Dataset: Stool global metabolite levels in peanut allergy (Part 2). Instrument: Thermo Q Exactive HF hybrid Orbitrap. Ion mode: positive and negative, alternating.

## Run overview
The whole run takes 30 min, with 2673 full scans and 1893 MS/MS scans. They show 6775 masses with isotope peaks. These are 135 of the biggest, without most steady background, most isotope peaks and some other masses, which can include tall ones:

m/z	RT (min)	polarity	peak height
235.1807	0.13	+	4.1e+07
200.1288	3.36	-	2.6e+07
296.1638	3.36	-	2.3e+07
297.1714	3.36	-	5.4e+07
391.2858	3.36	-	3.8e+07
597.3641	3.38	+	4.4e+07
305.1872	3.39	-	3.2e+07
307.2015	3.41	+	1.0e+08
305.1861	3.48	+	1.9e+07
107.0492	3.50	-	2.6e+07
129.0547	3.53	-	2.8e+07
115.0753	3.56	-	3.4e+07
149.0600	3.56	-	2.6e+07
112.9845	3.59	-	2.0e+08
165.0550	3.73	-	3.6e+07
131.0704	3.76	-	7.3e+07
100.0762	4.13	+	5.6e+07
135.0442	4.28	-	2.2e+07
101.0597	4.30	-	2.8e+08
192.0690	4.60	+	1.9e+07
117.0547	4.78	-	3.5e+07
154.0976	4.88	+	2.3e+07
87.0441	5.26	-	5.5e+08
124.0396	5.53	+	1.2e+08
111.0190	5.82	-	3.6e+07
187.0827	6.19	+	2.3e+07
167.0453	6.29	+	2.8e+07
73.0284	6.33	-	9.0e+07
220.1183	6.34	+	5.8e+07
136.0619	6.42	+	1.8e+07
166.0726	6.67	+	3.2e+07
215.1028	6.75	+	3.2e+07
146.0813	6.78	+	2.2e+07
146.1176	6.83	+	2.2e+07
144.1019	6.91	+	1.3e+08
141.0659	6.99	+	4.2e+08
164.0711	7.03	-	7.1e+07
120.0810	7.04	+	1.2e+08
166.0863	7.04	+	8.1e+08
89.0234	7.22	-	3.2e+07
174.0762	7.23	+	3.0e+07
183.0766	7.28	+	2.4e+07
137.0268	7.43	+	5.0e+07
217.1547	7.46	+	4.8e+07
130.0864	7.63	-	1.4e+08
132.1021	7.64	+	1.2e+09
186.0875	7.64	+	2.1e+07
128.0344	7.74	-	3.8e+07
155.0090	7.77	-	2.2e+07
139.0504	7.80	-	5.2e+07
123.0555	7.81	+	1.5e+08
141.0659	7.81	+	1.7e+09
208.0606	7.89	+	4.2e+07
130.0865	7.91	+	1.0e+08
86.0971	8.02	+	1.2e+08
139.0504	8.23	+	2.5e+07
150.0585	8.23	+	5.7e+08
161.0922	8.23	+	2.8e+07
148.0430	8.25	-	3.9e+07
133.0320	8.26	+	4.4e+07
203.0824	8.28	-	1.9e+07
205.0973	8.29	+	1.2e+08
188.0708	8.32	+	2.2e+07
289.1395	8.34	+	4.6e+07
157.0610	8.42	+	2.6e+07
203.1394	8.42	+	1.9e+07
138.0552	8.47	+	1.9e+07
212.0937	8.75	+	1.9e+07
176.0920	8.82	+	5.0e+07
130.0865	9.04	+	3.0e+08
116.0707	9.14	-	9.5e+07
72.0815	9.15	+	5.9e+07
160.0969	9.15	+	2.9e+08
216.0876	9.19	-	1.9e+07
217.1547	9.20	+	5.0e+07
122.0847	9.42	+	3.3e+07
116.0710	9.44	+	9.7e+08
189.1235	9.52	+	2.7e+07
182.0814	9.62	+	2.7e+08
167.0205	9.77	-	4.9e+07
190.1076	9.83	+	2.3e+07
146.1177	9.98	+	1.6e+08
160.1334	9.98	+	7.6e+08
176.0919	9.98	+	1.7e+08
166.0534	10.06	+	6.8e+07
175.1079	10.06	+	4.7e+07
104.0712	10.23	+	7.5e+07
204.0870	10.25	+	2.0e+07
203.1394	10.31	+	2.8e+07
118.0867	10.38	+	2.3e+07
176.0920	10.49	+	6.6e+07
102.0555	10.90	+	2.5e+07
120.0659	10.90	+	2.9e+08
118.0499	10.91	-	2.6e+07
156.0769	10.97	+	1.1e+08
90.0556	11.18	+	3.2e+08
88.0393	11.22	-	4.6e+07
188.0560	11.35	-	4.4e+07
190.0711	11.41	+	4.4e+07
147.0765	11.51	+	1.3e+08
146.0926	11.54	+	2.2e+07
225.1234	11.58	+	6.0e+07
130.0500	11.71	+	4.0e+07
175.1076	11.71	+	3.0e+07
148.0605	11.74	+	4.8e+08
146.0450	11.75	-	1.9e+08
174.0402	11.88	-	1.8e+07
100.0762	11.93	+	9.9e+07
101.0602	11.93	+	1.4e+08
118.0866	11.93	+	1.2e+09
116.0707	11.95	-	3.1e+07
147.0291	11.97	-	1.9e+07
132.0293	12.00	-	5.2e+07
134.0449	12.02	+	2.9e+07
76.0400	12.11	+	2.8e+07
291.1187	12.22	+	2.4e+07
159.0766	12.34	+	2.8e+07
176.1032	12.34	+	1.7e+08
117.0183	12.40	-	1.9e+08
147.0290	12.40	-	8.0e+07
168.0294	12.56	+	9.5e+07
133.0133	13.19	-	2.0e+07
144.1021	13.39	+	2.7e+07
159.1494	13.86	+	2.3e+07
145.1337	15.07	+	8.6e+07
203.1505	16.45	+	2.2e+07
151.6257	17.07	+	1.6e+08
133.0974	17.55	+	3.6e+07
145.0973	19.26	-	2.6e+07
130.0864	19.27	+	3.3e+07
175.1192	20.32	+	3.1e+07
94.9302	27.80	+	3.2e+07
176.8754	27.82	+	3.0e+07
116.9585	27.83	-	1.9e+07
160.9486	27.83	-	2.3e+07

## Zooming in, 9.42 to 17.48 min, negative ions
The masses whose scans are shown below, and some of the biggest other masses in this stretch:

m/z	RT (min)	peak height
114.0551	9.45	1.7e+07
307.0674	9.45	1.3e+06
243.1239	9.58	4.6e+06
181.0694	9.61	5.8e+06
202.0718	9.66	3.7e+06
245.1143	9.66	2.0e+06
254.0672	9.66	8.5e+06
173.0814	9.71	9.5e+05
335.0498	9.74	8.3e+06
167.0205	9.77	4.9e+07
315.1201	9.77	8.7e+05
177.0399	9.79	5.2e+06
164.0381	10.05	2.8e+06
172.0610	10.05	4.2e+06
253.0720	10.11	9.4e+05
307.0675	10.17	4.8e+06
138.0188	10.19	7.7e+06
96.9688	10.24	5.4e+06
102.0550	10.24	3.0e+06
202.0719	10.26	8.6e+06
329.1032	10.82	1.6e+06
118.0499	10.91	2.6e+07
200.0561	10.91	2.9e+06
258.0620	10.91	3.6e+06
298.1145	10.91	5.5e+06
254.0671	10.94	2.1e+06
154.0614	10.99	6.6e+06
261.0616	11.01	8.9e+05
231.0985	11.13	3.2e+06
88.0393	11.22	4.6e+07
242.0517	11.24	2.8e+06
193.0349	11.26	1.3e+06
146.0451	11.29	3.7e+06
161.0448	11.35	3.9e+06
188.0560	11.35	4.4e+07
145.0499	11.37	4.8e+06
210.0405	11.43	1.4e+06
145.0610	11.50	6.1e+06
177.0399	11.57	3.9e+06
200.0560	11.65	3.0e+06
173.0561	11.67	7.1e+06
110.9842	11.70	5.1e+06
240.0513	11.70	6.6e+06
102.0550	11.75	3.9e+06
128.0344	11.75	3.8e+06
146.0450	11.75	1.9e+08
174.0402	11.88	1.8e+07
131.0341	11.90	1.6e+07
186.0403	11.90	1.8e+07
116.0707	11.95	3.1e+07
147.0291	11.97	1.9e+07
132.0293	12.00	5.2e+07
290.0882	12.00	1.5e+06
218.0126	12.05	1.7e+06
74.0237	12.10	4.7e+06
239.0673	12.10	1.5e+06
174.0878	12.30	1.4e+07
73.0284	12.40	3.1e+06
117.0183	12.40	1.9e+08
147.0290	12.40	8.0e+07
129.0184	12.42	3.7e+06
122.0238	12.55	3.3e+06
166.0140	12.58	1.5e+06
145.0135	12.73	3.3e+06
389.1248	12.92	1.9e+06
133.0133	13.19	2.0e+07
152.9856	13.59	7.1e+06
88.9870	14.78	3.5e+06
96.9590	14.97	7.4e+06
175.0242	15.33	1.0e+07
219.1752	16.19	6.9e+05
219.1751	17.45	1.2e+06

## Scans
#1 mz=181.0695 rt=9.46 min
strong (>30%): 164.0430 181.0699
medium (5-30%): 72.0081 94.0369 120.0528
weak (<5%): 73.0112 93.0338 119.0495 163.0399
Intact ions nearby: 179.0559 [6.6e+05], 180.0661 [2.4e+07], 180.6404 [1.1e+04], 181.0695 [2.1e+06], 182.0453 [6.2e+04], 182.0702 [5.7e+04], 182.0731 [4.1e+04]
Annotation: Ion formula probably C9H10NO3-. What was isolated is the M+1 isotope of that ion.

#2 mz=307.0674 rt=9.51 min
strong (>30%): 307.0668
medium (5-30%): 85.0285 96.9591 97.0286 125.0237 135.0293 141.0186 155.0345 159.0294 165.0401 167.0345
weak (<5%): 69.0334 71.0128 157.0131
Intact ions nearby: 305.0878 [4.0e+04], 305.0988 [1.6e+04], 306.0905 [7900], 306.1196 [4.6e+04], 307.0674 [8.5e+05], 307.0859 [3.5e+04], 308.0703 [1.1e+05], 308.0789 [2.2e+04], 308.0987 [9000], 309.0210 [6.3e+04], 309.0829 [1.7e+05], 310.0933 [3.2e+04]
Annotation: Ion formula probably C11H15O10-.
Peak assignments:
- 307.0668: precursor
- 167.0345: C8H7O4-
- 165.0401: C5H9O6-
- 159.0294: C6H7O5-
- 155.0345: C7H7O4-
- 141.0186: C6H5O4-
- 135.0293: C4H7O5-
- 125.0237: C6H5O3-
- 97.0286: C5H5O2-

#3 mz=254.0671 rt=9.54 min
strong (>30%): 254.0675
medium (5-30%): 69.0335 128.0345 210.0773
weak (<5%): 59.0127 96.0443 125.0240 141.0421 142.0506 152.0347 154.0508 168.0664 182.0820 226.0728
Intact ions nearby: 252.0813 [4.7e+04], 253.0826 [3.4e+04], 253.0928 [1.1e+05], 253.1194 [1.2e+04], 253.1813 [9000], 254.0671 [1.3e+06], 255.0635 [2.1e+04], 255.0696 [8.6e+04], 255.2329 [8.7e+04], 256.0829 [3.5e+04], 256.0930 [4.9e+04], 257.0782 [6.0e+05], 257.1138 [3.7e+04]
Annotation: Likely formula C11H13NO6 ([M-H]-, ion C11H12NO6-). Class: Carboxylic acids and derivatives.
Possible structures for C11H13NO6 [M-H]- (probability):
- 16% 2-[(2-methylfuran-3-carbonyl)amino]pentanedioic acid, Cc1occc1C(=O)NC(CCC(=O)O)C(=O)O
- 84% not listed
Peak assignments:
- 254.0675: precursor
- 226.0728: C10H12NO5- loss of CO
- 210.0773: C10H12NO4- loss of CO2
- 182.0820: C9H12NO3- loss of C2O3
- 154.0508: C7H8NO3-
- 152.0347: C7H6NO3-
- 142.0506: C6H8NO3-
- 128.0345: C5H6NO3-
- 125.0240: C6H5O3-

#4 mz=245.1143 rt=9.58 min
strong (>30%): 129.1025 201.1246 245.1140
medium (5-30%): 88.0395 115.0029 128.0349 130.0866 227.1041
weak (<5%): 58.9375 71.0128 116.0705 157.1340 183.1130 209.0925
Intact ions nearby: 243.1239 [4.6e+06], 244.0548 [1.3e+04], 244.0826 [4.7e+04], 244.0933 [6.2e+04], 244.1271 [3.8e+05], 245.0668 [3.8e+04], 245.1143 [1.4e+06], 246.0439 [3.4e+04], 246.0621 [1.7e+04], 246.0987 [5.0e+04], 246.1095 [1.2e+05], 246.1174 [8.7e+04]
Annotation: Likely formula C10H18N2O5 ([M-H]-, ion C10H17N2O5-).
Possible structures for C10H18N2O5 [M-H]- (probability):
- 25% Ile-Asp, CCC(C)C(N)C(=O)NC(CC(=O)O)C(=O)O
- 19% Leu-Asp, CC(C)CC(N)C(=O)NC(CC(=O)O)C(=O)O
- 56% not listed
Peak assignments:
- 245.1140: precursor
- 227.1041: C10H15N2O4- loss of H2O
- 209.0925: C10H13N2O3- loss of 2 H2O
- 201.1246: C9H17N2O3- loss of CO2
- 130.0866: C6H12NO2-
- 129.1025: C6H13N2O-
- 128.0349: C5H6NO3-
- 115.0029: C4H3O4-
- 88.0395: C3H6NO2-

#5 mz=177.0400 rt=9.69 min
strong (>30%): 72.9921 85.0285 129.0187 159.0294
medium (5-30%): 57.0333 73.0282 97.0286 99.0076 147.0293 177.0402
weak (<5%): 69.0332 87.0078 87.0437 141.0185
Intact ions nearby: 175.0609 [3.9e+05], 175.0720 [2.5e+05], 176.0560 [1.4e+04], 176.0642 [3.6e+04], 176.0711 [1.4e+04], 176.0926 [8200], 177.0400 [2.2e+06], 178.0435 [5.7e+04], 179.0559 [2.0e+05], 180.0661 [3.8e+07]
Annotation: Ion formula probably C6H9O6-. Another ion of the same compound would help confirm this.

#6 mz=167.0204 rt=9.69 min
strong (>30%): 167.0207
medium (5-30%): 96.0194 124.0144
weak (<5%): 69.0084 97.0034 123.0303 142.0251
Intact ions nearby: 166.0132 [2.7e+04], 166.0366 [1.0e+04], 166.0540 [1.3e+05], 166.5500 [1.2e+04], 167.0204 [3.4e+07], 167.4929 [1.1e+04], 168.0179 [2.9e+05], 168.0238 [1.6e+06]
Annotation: [M-H]- of Uric acid (C5H4N4O3); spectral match. O=c1[nH]c(=O)c2[nH]c(=O)[nH]c2[nH]1.
Peak assignments:
- 167.0207: precursor
- 124.0144: C4H2N3O2- loss of HNCO

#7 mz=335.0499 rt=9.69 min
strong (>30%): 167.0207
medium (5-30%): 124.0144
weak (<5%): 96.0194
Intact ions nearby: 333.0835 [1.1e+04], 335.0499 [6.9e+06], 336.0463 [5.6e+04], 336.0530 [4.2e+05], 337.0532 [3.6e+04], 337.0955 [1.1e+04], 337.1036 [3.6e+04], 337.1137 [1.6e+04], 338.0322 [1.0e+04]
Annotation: Ion formula C10H7N8O6-; adduct and structure open.
Peak assignments:
- 167.0207: C5H3N4O3-

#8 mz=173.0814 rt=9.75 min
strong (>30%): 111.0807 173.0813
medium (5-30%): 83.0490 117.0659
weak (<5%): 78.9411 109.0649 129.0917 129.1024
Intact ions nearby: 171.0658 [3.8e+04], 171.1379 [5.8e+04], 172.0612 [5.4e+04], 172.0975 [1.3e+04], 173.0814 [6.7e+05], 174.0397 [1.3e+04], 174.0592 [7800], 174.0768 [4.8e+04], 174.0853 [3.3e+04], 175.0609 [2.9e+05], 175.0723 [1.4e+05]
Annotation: [M-H]-, C8H14O4, O=C(O)CCCCCCC(=O)O, Suberic acid [level 2] In shorthand, FA 8:1;O2. No standard was run, so an isomer is possible.
Peak assignments:
- 173.0813: precursor
- 129.0917: C7H13O2- loss of CO2
- 111.0807: C7H11O- loss of CH2O3

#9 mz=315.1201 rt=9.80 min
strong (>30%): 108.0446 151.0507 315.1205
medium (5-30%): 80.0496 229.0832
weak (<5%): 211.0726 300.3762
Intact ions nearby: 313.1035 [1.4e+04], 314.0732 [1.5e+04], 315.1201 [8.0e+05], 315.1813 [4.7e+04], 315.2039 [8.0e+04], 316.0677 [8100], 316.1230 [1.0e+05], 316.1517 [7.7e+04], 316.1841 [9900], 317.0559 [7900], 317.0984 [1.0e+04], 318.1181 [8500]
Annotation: Ion formula C13H19N2O7-; adduct and structure open.
Peak assignments:
- 315.1205: precursor
- 229.0832: C9H13N2O5- loss of C4H6O2
- 151.0507: C7H7N2O2-
- 108.0446: C6H6NO-

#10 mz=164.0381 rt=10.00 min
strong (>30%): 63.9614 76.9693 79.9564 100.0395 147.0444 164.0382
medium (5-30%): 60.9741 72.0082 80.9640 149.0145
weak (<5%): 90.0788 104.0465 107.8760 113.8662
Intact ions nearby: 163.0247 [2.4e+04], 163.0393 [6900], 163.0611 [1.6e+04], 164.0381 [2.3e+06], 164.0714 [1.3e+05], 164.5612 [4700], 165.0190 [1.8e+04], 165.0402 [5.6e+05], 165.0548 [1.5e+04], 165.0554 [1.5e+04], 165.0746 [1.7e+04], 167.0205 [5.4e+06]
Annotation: Methionine sulfoxide, C5H11NO3S, [M-H]-, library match (level 2). SMILES CS(=O)CCC(N)C(=O)O.
Peak assignments:
- 164.0382: precursor
- 100.0395: C4H6NO2- from *CCC(N)C(=O)O
- 72.0082: C2H2NO2- loss of C3H8OS

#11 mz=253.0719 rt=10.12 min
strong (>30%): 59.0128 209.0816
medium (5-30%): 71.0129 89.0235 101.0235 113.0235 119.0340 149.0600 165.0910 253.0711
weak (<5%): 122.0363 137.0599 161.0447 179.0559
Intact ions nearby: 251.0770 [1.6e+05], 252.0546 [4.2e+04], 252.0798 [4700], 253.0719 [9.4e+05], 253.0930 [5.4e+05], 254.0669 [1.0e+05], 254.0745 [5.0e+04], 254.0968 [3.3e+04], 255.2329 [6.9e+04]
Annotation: Likely formula C12H14O6 ([M-H]-, ion C12H13O6-).
Possible structures for C12H14O6 [M-H]- (probability):
- 9% 2-[(2,5-dimethoxyphenyl)methyl]propanedioic acid, COc1ccc(OC)c(CC(C(=O)O)C(=O)O)c1
- 7% 2-((3,4-Dimethoxyphenyl)methyl))propanedioic Acid, COc1ccc(CC(C(=O)O)C(=O)O)cc1OC
- 84% not listed
Peak assignments:
- 253.0711: precursor
- 209.0816: C11H13O4- loss of CO2
- 149.0600: C9H9O2-
- 101.0235: C4H5O3-
- 89.0235: C3H5O3-

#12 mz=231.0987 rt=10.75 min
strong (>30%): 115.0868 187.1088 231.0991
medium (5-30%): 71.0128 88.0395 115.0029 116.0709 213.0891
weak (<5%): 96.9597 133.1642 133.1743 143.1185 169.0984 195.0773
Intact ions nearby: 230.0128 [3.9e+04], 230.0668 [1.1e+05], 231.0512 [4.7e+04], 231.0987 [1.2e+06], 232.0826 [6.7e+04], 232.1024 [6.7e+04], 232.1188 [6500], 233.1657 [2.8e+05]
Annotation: Ion formula C9H15N2O5-; adduct and structure open.
Peak assignments:
- 231.0991: precursor
- 213.0891: C9H13N2O4- loss of H2O
- 187.1088: C8H15N2O3- loss of CO2
- 116.0709: C5H10NO2-
- 115.0868: C5H11N2O-
- 115.0029: C4H3O4-
- 88.0395: C3H6NO2-

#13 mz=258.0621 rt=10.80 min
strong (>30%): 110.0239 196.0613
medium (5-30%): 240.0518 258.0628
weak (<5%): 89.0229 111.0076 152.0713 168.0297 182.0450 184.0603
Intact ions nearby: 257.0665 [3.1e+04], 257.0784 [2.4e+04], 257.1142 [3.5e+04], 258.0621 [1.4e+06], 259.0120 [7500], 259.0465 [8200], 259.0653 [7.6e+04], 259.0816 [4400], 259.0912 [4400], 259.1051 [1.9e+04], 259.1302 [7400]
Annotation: Level 4: C10H13NO7 | [M-H]-.
Peak assignments:
- 258.0628: precursor
- 240.0518: C10H10NO6- loss of H2O
- 196.0613: C9H10NO4- loss of CH2O3
- 168.0297: C7H6NO4- loss of C3H6O3
- 110.0239: C5H4NO2-

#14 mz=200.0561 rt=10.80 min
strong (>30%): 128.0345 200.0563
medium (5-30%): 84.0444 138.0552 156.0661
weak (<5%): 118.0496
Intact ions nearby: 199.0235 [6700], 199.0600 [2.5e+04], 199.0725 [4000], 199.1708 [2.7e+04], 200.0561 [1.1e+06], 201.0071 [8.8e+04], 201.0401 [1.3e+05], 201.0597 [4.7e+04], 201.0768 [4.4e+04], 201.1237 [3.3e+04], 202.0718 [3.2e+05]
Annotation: Likely formula C8H11NO5 ([M-H]-, ion C8H10NO5-).
Possible structures for C8H11NO5 [M-H]- (probability):
- 13% 1-(1-carboxyethyl)-5-oxopyrrolidine-2-carboxylic acid, CC(C(=O)O)N1C(=O)CCC1C(=O)O
- 10% 1-(2-carboxyethyl)-5-oxopyrrolidine-2-carboxylic acid, O=C(O)CCN1C(=O)CCC1C(=O)O
- 8% CC(O)C(=O)N1C(=O)CCC1C(=O)O (in silico)
- 69% not listed
Peak assignments:
- 200.0563: precursor
- 156.0661: C7H10NO3- loss of CO2
- 138.0552: C7H8NO2- loss of CH2O3
- 128.0345: C5H6NO3- loss of C3H4O2

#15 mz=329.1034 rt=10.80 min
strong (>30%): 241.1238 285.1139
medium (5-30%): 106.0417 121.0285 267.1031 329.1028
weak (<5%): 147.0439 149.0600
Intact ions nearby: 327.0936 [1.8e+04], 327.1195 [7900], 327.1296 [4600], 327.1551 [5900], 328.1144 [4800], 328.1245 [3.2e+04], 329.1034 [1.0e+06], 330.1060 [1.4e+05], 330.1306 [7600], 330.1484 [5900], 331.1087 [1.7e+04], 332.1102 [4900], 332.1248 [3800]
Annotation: Likely formula C18H18O6 ([M-H]-, ion C18H17O6-).
Possible structures for C18H18O6 [M-H]- (probability):
- 11% O=C(O)c1c(O)cccc1CCCCc1cccc(O)c1C(=O)O (in silico)
- 7% O=C(O)c1ccc(O)cc1CCCCc1cc(O)ccc1C(=O)O
- 3% O=C(O)C(Cc1cccc(O)c1)C(Cc1cccc(O)c1)C(=O)O (in silico)
- 79% not listed
Peak assignments:
- 329.1028: precursor
- 285.1139: C17H17O4- loss of CO2
- 267.1031: C17H15O3- loss of CH2O3
- 241.1238: C16H17O2- loss of C2O4

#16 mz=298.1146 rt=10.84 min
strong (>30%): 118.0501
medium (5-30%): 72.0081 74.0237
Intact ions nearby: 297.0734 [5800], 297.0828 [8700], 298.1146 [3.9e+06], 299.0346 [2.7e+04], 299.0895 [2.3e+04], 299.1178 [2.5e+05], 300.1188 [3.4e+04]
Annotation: Likely formula C9H19NO7 ([M+HCOO]-, ion C10H20NO9-).
Possible structures for C9H19NO7 [M+HCOO]- (probability):
- 16% CC(O)C(N)C(=O)OCC(O)C(O)C(O)CO (in silico)
- 84% not listed
Peak assignments:
- 118.0501: C4H8NO3-

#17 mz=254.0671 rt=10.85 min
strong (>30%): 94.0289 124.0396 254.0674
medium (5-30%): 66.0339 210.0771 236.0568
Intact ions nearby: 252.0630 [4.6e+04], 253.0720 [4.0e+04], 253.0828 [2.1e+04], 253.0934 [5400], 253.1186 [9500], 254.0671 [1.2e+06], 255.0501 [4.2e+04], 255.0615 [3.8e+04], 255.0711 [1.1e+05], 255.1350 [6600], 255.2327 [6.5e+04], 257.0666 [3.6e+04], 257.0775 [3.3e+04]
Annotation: Likely formula C11H13NO6 ([M-H]-, ion C11H12NO6-).
Possible structures for C11H13NO6 [M-H]- (probability):
- 19% O=Cc1ccc(CO)n1C(CCC(=O)O)C(=O)O (in silico)
- 3% 2-(3-hydroxy-2-methyl-4-oxo-1-pyridinyl)pentanedioic acid, Cc1c(O)c(=O)ccn1C(CCC(=O)O)C(=O)O
- 78% not listed
Peak assignments:
- 254.0674: precursor
- 236.0568: C11H10NO5- loss of H2O
- 210.0771: C10H12NO4- loss of CO2
- 124.0396: C6H6NO2-

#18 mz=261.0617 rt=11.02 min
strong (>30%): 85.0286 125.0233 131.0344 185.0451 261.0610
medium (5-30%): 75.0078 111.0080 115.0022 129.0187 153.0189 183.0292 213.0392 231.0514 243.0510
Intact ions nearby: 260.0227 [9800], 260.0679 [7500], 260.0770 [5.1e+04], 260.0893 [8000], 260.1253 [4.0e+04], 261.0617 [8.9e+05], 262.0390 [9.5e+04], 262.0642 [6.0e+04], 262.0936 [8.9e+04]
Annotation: Ion formula C10H13O8-; adduct and structure open.
Peak assignments:
- 261.0610: precursor
- 243.0510: C10H11O7- loss of H2O
- 231.0514: C9H11O7- loss of CH2O
- 185.0451: C8H9O5- loss of C2H4O3
- 183.0292: C8H7O5- loss of C2H6O3
- 153.0189: C7H5O4-
- 131.0344: C5H7O4-
- 129.0187: C5H5O4-
- 111.0080: C5H3O3-
- 85.0286: C4H5O2-

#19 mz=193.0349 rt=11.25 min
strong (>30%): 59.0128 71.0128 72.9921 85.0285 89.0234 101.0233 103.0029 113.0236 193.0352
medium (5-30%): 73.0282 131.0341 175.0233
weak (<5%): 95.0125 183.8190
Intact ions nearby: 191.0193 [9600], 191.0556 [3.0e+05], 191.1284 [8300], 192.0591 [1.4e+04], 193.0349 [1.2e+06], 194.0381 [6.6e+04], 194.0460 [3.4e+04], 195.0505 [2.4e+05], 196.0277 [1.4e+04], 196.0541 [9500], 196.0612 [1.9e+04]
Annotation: [M-H]- of C6H10O7. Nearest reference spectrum sorbosonic acid, O=C(O)C(=O)C(O)C(O)C(O)CO; the fit is partial, so an isomer is as likely. The spectrum does not separate it from Glucuronic acid (O=C(O)C1OC(O)C(O)C(O)C1O).
Peak assignments:
- 193.0352: precursor
- 113.0236: C5H5O3- loss of CH4O4
- 103.0029: C3H3O4- loss of C3H6O3

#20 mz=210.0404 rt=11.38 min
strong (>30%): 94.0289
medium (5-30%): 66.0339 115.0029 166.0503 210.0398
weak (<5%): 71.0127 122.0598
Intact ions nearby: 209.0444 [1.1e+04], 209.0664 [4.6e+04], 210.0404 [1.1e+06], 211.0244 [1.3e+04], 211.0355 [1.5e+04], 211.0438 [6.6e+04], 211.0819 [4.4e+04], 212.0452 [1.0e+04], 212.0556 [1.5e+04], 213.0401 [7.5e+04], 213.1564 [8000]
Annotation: Likely formula C9H9NO5 ([M-H]-, ion C9H8NO5-).
Possible structures for C9H9NO5 [M-H]- (probability):
- 19% O=Cc1cccn1C(CC(=O)O)C(=O)O (in silico)
- 81% not listed
Peak assignments:
- 210.0398: precursor
- 166.0503: C8H8NO3- loss of CO2
- 115.0029: C4H3O4- loss of C5H5NO
- 94.0289: C5H4NO-

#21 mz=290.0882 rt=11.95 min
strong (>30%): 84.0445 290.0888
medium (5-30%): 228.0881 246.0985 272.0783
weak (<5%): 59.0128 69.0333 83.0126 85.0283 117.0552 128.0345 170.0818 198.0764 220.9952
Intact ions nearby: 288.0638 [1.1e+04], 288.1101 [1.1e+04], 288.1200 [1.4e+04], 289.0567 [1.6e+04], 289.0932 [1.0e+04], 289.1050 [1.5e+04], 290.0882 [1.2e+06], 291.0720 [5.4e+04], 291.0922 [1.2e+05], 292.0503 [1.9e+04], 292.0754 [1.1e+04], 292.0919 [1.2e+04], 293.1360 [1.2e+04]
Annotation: Likely formula C11H17NO8 ([M-H]-, ion C11H16NO8-). Class: Carboxylic acids and derivatives.
Possible structures for C11H17NO8 [M-H]- (probability):
- 39% neodysiherbaine A, NC(CC1(C(=O)O)CC2OCC(O)C(O)C2O1)C(=O)O
- 15% C=C(CC(=O)O)C(=O)NCC1OC(O)C(O)C(O)C1O
- 6% COC1OC(CNC(=O)C=CC(=O)O)C(O)C(O)C1O
- 40% not listed
Peak assignments:
- 290.0888: precursor
- 272.0783: C11H14NO7- loss of H2O
- 246.0985: C10H16NO6- loss of CO2
- 228.0881: C10H14NO5- loss of CH2O3
- 198.0764: C9H12NO4- loss of C2H4O4
- 170.0818: C8H12NO3-

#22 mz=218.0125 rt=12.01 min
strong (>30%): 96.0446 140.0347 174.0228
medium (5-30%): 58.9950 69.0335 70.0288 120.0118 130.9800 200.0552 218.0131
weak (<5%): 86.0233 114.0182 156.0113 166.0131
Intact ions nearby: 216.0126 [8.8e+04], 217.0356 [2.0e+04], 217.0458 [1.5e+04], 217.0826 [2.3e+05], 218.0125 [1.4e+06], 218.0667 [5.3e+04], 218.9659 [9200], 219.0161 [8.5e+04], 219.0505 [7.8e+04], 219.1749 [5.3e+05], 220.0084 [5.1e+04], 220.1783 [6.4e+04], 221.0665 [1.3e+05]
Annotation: Precursor loses CO2 to 174.0228. Tentative formulas, best first: C7H8NO5S- 0.90. The first would be C7H9NO5S as [M-H]-. Under C7H8NO5S-: assigned product ions: 174.0228 C6H8NO3S-, 140.0347 C6H6NO3-, 130.9800 C4H3O3S-, 120.0118 C3H6NO2S-, 96.0446 C5H6NO-.

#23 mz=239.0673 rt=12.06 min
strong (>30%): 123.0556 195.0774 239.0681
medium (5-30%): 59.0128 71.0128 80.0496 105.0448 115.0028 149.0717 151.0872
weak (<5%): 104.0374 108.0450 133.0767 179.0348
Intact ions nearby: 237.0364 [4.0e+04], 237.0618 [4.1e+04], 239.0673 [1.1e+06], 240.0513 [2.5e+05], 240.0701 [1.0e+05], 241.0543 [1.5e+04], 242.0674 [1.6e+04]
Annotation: Ion formula probably C10H11N2O5-.
Peak assignments:
- 239.0681: precursor
- 195.0774: C9H11N2O3- loss of CO2
- 179.0348: C9H7O4- loss of CH4N2O
- 151.0872: C8H11N2O- loss of C2O4
- 149.0717: C8H9N2O- loss of C2H2O4
- 133.0767: C8H9N2-
- 123.0556: C6H7N2O-
- 115.0028: C4H3O4-

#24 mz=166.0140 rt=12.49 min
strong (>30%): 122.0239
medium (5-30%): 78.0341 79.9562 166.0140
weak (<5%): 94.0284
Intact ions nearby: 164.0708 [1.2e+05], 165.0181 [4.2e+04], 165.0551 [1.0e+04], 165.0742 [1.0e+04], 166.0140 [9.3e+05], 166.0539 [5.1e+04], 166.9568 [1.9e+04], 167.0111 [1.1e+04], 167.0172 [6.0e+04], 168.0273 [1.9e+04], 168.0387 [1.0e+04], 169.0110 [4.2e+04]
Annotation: Precursor loses CO2 to 122.0239. Tentative formulas, best first: C7H4NO4- 0.75. The first would be C7H5NO4 as [M-H]-. Under C7H4NO4-: fragment formulas: 122.0239 C6H4NO2-, 78.0341 C5H4N-.

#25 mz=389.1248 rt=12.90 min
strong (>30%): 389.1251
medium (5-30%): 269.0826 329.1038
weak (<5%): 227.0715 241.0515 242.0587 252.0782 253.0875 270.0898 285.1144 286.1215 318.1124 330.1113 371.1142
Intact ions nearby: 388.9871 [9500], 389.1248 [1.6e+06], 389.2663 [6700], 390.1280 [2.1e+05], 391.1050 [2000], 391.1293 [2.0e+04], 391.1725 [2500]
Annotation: Ion formula C20H21O8-; adduct and structure open.
Peak assignments:
- 389.1251: precursor
- 371.1142: C20H19O7- loss of H2O
- 330.1113: C18H18O6-•
- 329.1038: C18H17O6- loss of C2H4O2
- 318.1124: C17H18O6-•
- 286.1215: C17H18O4-•
- 285.1144: C17H17O4-
- 270.0898: C16H14O4-•
- 269.0826: C16H13O4-
- 253.0875: C16H13O3-
- 252.0782: C16H12O3-•
- 242.0587: C14H10O4-•
- 241.0515: C14H9O4-
- 227.0715: C14H11O3-

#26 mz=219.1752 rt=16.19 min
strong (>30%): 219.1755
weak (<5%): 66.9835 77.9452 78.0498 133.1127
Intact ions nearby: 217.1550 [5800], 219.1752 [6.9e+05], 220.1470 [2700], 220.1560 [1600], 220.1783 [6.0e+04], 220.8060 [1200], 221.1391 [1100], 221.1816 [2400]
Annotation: Ion formula probably C15H23O-.

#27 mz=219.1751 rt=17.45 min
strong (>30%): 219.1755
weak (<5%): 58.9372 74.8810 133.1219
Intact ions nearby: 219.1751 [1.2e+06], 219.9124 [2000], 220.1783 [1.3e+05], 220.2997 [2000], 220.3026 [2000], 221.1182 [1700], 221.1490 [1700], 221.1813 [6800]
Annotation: Ion formula probably C15H23O-.

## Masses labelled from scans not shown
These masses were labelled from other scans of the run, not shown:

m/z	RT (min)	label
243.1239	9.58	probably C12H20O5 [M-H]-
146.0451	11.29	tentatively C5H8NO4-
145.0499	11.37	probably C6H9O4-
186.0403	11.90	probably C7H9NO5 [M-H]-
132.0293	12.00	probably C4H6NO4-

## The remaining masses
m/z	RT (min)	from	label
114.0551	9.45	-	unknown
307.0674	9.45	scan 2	tentatively C11H15O10-
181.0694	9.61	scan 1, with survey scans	probably an isotope peak of 180.0661
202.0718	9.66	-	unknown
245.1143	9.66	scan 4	probably C10H18N2O5 [M-H]-
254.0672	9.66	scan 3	probably C11H13NO6 [M-H]-
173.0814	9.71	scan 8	putatively Suberic acid, C8H14O4 [M-H]-
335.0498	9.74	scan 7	C10H7N8O6-
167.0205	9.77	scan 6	putatively Uric acid, C5H4N4O3 [M-H]-
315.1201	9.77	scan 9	C13H19N2O7-
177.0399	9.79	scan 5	tentatively C6H9O6-
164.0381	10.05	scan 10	putatively Methionine sulfoxide, C5H11NO3S [M-H]-
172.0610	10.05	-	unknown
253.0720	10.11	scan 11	probably C12H14O6 [M-H]-
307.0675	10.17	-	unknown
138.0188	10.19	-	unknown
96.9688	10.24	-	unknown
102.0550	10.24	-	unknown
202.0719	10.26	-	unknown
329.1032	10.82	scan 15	probably C18H18O6 [M-H]-
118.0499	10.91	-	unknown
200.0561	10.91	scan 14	probably C8H11NO5 [M-H]-
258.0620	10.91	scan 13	probably C10H13NO7 [M-H]-
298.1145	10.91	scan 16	probably C9H19NO7 [M+HCOO]-
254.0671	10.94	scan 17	probably C11H13NO6 [M-H]-
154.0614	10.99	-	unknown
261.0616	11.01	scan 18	C10H13O8-
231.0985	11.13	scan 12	C9H15N2O5-
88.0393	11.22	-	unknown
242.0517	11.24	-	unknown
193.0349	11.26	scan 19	tentatively sorbosonic acid or an isomer, C6H10O7 [M-H]-
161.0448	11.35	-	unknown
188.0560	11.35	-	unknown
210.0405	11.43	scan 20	probably C9H9NO5 [M-H]-
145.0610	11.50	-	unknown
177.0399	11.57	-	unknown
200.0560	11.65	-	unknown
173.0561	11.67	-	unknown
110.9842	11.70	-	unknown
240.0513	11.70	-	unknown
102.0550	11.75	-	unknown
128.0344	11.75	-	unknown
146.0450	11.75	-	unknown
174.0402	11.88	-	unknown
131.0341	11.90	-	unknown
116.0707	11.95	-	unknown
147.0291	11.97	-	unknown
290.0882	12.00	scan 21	probably C11H17NO8 [M-H]-
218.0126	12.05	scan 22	unknown
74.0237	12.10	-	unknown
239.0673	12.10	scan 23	tentatively C10H11N2O5-
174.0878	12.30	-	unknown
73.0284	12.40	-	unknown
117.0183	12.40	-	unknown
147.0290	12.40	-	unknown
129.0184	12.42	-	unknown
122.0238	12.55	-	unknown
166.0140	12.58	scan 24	unknown
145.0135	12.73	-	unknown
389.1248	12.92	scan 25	C20H21O8-
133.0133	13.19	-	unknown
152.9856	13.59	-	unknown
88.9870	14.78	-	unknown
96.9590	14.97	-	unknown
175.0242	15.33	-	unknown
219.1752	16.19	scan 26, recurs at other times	tentatively C15H23O- (perhaps background, or a peak's tail)
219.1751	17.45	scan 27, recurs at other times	tentatively C15H23O- (perhaps background, or a peak's tail)